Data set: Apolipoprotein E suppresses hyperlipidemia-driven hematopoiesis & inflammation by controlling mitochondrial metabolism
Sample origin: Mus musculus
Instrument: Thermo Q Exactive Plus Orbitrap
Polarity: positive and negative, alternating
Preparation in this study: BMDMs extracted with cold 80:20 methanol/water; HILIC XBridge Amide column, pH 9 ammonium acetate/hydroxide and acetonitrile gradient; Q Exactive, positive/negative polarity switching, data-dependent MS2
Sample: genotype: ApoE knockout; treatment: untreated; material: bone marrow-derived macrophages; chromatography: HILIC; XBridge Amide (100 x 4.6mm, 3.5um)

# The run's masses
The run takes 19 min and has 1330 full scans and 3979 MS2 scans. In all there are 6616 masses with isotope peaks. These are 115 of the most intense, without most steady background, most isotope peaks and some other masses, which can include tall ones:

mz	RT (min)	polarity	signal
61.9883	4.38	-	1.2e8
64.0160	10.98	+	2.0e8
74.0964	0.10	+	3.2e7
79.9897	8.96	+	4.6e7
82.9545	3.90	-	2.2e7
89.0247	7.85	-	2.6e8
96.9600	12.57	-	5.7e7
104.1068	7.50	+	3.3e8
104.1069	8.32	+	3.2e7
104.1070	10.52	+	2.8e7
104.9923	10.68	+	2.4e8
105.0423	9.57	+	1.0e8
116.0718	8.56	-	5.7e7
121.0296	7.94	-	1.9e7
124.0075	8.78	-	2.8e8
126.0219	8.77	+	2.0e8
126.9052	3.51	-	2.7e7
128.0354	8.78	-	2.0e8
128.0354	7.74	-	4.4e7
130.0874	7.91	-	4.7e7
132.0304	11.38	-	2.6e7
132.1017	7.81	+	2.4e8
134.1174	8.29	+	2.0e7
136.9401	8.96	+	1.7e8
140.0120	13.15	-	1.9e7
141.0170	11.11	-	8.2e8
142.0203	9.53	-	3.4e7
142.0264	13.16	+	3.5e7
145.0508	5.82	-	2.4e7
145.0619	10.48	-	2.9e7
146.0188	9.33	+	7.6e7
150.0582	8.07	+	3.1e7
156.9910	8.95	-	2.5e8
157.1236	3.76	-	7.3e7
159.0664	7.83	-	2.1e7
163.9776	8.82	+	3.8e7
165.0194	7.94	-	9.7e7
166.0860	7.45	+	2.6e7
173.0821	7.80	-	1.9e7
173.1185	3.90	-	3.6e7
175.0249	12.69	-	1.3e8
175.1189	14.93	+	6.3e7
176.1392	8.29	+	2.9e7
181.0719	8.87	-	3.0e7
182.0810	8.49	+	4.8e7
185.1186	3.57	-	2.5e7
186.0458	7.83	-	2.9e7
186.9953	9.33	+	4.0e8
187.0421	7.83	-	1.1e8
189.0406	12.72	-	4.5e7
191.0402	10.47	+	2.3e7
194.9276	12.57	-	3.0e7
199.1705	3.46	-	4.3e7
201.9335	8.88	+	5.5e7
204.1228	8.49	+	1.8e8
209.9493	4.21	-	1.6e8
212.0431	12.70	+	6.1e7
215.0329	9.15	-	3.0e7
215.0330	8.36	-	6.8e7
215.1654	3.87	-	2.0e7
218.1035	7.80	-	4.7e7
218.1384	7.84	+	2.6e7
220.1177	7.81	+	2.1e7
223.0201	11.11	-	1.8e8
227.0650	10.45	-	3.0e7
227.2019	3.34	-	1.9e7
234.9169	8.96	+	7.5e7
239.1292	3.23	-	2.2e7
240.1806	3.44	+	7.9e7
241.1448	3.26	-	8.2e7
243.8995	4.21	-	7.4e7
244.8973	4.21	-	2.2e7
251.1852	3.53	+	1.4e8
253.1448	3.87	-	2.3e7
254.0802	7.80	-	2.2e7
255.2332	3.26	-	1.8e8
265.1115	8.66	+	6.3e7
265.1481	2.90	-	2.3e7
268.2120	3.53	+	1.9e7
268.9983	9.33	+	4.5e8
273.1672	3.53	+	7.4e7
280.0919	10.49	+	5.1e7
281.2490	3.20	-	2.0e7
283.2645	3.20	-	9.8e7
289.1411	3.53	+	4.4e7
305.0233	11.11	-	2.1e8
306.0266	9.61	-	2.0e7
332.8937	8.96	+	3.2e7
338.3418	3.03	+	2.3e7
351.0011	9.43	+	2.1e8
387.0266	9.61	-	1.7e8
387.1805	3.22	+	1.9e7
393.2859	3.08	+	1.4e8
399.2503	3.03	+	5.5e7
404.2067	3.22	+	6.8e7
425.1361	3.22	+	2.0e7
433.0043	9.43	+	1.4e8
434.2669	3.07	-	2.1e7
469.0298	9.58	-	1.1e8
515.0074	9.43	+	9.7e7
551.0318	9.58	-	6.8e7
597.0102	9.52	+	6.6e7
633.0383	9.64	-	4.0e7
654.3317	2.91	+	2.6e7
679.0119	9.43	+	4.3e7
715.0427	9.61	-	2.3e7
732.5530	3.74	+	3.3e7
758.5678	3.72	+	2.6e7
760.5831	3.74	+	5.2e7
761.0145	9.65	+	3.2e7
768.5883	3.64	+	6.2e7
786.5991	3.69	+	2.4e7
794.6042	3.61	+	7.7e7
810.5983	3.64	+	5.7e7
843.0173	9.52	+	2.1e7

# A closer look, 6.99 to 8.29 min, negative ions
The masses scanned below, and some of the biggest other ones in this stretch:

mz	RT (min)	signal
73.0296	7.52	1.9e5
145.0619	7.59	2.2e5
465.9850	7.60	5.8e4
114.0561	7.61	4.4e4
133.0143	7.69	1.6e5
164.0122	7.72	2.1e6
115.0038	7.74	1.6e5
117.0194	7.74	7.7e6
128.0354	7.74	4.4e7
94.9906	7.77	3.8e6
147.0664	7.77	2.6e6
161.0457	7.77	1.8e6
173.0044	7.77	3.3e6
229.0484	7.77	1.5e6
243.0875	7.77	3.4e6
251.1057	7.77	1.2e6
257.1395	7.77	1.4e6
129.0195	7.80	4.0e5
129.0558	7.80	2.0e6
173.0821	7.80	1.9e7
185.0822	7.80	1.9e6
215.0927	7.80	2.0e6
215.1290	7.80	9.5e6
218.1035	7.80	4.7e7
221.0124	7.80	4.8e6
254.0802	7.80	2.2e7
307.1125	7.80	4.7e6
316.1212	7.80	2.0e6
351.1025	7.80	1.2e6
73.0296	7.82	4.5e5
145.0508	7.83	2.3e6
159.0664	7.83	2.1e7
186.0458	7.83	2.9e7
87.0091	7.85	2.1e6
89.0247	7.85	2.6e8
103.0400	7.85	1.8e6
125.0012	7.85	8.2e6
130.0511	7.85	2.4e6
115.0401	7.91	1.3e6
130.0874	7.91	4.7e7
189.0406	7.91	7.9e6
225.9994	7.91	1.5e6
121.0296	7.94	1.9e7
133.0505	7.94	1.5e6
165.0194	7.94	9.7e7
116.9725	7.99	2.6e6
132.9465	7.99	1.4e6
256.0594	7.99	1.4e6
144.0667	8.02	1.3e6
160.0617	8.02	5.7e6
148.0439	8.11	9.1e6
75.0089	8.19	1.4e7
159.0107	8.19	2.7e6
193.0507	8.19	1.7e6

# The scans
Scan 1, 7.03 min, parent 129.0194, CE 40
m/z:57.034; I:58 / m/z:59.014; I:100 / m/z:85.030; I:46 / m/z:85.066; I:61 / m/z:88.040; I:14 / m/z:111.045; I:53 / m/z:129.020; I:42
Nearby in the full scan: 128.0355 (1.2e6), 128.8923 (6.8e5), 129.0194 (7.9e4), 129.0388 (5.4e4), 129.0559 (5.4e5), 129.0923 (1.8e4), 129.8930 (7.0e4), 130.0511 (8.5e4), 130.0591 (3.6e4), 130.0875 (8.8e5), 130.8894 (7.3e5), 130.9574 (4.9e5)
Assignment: Likely formula C5H6O4 ([M-H]-, ion C5H5O4-).
Possible structures for C5H6O4 [M-H]- (probability):
  47% Itaconic acid, C=C(CC(=O)O)C(=O)O
  9% Acetylpyruvic acid, CC(=O)CC(=O)C(=O)O
  4% 3-hydroxy-3-methyloxolane-2,5-dione, CC1(O)CC(=O)OC1=O
  4% O=C1CCC(C(=O)O)O1
  36% none of these
Fragment ions:
  m/z 57.034 C3H5O- (loss of C2O3)
  m/z 59.014 C2H3O2- (loss of C3H2O2)
  m/z 85.030 C4H5O2- (loss of CO2)
  m/z 129.020 C5H5O4- precursor

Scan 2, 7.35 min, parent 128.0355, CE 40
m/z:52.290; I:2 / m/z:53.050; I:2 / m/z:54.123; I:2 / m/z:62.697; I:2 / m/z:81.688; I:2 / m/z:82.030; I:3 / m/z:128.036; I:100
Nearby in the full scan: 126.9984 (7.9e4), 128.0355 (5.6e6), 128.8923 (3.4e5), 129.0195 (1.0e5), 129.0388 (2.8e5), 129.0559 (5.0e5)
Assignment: Ion formula C5H6NO3-; adduct and structure open.

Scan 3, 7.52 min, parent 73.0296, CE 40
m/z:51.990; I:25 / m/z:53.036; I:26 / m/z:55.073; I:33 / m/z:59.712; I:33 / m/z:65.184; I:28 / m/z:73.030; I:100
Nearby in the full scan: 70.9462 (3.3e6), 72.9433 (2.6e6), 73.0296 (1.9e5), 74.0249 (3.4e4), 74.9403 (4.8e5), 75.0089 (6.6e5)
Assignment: Ion formula C3H5O2-; adduct and structure open. The spectrum may be mixed.

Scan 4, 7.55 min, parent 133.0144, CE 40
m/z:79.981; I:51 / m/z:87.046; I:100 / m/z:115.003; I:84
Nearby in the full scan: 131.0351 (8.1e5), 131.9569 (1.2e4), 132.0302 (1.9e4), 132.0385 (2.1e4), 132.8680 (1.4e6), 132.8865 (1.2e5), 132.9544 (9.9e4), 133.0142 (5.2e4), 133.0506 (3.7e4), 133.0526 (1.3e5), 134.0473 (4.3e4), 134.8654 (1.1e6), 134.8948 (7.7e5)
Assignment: Ion formula C4H5O5-; adduct and structure open. The spectrum may be mixed.

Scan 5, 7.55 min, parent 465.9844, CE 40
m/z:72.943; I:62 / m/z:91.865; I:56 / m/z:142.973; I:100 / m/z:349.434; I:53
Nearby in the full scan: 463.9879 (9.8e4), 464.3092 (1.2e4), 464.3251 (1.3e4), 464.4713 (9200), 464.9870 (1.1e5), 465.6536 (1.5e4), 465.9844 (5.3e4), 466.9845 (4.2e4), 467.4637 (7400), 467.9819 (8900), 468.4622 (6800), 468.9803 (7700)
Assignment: Reads as inorganic or metal-containing ion.

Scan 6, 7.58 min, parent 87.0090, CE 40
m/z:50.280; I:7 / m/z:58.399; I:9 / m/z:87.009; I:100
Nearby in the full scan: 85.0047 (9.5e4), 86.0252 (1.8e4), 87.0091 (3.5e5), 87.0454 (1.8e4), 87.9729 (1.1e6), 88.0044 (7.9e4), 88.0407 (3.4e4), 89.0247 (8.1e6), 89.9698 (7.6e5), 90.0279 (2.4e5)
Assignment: Best ion formula, uncertain: C3H3O3-. A better scan would help confirm this.

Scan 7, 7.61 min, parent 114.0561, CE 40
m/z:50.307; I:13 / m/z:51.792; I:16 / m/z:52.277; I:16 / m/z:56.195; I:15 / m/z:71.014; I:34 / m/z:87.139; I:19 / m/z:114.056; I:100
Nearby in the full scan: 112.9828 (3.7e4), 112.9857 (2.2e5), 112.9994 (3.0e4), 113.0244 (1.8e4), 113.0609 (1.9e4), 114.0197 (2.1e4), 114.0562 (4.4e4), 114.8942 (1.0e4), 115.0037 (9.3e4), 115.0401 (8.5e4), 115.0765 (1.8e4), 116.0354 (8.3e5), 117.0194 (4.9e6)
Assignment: Ion formula C5H8NO2-; adduct and structure open. A better scan would help confirm this.

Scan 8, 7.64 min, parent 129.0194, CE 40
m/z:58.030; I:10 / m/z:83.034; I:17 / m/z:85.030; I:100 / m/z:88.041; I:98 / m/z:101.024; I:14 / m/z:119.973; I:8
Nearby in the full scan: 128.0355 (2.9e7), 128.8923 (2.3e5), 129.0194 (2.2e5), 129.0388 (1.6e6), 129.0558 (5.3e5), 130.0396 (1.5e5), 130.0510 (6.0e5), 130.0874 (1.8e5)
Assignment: Likely formula C5H6O4 ([M-H]-, ion C5H5O4-). The spectrum may be mixed.

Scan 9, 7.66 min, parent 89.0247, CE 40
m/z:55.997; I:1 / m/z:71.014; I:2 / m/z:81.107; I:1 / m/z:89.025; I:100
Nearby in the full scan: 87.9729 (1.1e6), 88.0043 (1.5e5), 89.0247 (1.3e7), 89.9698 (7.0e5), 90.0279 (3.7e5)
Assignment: Best ion formula, uncertain: C3H5O3-.
Possible structures for C3H6O3 [M-H]- (probability):
  27% Dihydroxyacetone, O=C(CO)CO
  73% none of these
Fragment ions:
  m/z 71.014 C3H3O2- (loss of H2O)
  m/z 89.025 C3H5O3- precursor

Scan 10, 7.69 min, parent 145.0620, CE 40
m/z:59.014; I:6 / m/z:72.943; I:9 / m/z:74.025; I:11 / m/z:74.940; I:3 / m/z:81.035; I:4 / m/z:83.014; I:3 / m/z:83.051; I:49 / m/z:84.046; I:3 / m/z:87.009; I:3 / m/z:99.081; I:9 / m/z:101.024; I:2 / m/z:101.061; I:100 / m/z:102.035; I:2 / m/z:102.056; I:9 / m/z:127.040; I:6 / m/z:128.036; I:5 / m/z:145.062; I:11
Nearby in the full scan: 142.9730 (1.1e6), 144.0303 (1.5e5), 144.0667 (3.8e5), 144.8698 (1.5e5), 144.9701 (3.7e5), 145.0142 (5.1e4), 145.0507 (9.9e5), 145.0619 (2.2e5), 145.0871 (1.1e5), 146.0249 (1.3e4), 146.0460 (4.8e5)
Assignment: Likely formula C5H10N2O3 ([M-H]-, ion C5H9N2O3-). The spectrum may be mixed.

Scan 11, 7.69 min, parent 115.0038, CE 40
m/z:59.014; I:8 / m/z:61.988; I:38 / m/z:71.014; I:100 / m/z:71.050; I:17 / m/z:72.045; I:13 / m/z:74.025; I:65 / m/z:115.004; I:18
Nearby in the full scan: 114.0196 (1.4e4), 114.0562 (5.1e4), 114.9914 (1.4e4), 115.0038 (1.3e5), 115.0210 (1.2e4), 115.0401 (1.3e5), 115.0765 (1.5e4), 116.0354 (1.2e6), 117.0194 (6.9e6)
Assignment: Ion formula C4H3O4-; adduct and structure open. The spectrum may be mixed.

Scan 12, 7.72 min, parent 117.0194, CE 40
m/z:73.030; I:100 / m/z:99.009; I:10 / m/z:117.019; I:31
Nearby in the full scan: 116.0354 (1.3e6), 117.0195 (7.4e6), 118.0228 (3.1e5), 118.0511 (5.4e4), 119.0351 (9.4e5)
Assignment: [M-H]- of C4H6O4, probably Succinic acid, O=C(O)CCC(=O)O.
Possible structures for C4H6O4 [M-H]- (probability):
  72% Succinic acid, O=C(O)CCC(=O)O
  28% none of these
Fragment ions:
  m/z 73.030 C3H5O2- (loss of CO2)
  m/z 99.009 C4H3O3- (loss of H2O)
  m/z 117.019 C4H5O4- precursor

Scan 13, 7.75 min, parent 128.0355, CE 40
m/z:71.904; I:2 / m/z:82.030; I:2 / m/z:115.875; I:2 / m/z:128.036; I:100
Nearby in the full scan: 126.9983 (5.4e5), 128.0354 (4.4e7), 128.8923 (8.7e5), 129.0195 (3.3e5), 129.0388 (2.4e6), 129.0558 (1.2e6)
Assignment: Ion formula C5H6NO3-; adduct and structure open.

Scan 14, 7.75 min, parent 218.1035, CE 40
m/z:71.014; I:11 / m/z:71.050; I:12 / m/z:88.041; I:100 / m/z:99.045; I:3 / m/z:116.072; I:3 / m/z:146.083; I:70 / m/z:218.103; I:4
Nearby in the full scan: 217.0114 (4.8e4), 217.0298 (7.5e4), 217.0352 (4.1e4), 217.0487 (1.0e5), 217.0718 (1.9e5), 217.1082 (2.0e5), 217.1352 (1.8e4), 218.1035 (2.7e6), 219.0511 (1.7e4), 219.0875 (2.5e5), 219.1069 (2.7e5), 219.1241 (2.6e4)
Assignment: Putatively pantothenic acid (C9H17NO5, [M-H]-): CC(C)(CO)C(O)C(=O)NCCC(=O)O.
Fragment ions:
  m/z 71.014 C3H3O2- (loss of C6H13NO3)
  m/z 71.050 C4H7O- (piece *C(C)(C)CO)
  m/z 88.041 C3H6NO2- (loss of C6H10O3)
  m/z 99.045 C5H7O2- (loss of C4H9NO3)
  m/z 116.072 C5H10NO2- (loss of C4H6O3)
  m/z 146.083 C6H12NO3- (piece *NC(=O)C(O)C(C)(C)CO)
  m/z 218.103 C9H16NO5- precursor

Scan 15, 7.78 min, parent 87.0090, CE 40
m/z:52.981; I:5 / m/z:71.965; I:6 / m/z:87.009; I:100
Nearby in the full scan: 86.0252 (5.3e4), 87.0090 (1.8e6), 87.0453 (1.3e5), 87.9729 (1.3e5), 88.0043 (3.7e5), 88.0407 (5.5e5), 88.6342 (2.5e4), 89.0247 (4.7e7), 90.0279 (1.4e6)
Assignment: Best ion formula, uncertain: C3H3O3-. May be an in-source fragment.

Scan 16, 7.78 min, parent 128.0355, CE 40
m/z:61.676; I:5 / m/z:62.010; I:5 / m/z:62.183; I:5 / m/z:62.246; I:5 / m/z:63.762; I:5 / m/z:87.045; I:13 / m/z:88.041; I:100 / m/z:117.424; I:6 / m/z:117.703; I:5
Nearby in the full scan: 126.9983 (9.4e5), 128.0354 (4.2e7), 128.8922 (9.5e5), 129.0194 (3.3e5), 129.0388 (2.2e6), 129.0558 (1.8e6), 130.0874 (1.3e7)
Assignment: Ion formula C5H6NO3-; adduct and structure open. A better scan would help confirm this.

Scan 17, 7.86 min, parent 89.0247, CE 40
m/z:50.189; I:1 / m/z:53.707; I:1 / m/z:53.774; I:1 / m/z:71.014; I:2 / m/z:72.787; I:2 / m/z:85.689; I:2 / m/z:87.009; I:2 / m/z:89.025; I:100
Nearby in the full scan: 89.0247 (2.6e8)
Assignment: Ion formula C3H5O3-; adduct and structure open. A better scan would help confirm this.

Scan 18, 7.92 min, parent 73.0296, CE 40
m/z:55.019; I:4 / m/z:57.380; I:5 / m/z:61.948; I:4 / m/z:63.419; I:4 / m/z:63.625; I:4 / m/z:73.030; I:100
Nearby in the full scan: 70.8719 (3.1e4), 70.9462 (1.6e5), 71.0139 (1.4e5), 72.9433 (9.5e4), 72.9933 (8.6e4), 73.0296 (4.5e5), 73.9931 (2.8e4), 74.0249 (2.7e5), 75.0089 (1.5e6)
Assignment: Ion formula C3H5O2-; adduct and structure open. May be an in-source fragment.

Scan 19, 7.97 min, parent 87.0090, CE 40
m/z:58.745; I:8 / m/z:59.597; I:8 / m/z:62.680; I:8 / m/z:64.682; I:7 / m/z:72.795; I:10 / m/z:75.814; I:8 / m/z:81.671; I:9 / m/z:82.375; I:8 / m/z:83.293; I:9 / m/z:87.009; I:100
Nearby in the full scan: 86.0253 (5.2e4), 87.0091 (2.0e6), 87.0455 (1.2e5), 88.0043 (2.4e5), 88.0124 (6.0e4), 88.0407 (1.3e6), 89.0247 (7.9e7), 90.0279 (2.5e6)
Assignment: Ion formula C3H3O3-; adduct and structure open. May be an in-source fragment.

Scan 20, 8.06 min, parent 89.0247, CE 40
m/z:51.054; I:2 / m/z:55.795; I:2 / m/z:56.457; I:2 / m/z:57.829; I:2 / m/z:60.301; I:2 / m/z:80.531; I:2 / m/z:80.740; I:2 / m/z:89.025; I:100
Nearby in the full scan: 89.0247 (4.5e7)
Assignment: Best ion formula, uncertain: C3H5O3-. A better scan would help confirm this.

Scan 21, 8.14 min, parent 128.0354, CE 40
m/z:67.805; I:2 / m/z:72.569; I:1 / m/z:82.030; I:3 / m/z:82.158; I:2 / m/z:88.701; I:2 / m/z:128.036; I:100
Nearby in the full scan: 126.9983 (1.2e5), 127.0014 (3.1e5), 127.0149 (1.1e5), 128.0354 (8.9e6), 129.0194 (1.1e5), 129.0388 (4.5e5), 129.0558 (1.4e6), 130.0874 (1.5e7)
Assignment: Ion formula C5H6NO3-; adduct and structure open. A better scan would help confirm this.

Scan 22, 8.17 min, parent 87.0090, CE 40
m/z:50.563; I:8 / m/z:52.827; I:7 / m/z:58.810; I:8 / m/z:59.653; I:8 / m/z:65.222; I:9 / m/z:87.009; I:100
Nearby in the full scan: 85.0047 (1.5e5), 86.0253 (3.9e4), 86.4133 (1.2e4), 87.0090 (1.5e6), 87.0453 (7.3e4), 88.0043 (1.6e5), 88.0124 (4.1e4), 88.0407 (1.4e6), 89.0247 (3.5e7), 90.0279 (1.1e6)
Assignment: Best ion formula, uncertain: C3H3O3-. May be an in-source fragment.

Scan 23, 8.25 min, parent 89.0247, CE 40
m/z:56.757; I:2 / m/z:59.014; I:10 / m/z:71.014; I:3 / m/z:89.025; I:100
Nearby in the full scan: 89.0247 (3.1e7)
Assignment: Likely formula C3H6O3 ([M-H]-, ion C3H5O3-). Likely class: Organooxygen compounds.
Possible structures for C3H6O3 [M-H]- (probability):
  14% Glyceraldehyde, O=CC(O)CO
  14% 3-hydroxypropionic acid, O=C(O)CCO
  5% Lactic acid, CC(O)C(=O)O
  67% none of these
Fragment ions:
  m/z 59.014 C2H3O2- (loss of CH2O)
  m/z 71.014 C3H3O2- (loss of H2O)
  m/z 89.025 C3H5O3- precursor

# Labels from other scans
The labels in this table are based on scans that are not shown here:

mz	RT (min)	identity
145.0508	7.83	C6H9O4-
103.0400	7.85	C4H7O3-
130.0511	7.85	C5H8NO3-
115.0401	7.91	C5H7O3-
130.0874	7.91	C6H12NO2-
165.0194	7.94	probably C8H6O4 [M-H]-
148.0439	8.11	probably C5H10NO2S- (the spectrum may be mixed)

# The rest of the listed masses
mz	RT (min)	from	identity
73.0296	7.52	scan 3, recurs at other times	probably C3H5O2- (the spectrum may be mixed) (perhaps background, or a peak's tail)
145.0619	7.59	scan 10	probably C5H10N2O3 [M-H]- (the spectrum may be mixed)
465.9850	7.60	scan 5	probably an inorganic or metal-containing ion
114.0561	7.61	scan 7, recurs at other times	probably C5H8NO2- (perhaps background, or a peak's tail)
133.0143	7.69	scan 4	probably C4H5O5- (the spectrum may be mixed)
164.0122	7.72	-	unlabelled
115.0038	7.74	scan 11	probably C4H3O4- (the spectrum may be mixed)
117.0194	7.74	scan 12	likely Succinic acid, C4H6O4 [M-H]-
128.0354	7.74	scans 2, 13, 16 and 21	probably C5H6NO3-
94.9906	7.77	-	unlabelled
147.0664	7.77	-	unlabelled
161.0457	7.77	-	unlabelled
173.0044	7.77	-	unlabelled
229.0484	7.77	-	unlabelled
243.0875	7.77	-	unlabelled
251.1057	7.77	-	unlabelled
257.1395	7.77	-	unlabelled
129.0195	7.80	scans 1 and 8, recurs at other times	probably C5H6O4 [M-H]- (perhaps background, or a peak's tail)
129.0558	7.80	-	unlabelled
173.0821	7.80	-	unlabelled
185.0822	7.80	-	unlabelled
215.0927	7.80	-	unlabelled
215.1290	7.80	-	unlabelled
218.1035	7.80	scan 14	putatively pantothenic acid, C9H17NO5 [M-H]-
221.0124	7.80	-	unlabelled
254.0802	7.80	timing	probably [M+Cl]- of the molecule that gives 218.1035 (putatively pantothenic acid)
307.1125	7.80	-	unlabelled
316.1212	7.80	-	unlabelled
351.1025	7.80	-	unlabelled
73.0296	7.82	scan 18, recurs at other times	probably C3H5O2- (perhaps background, or a peak's tail)
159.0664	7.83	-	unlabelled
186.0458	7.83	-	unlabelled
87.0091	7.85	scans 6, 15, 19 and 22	tentatively C3H3O3-
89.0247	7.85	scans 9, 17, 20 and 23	probably C3H6O3 [M-H]-
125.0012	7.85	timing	probably [M+Cl]- of the molecule that gives 89.0247 (C3H6O3)
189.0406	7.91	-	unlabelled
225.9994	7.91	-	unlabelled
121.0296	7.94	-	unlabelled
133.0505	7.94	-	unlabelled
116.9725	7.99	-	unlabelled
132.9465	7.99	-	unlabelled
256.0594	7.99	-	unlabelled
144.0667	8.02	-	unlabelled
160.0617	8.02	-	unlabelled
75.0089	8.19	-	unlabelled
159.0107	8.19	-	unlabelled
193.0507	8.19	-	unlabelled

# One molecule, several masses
- At 7.80 min, 2 masses probably come from one molecule, putatively pantothenic acid (C9H17NO5): 218.1035 [M-H]- and 254.0802 [M+Cl]-.
- At 7.85 min, 2 masses probably come from one molecule, C3H6O3: 89.0247 [M-H]- and 125.0012 [M+Cl]-.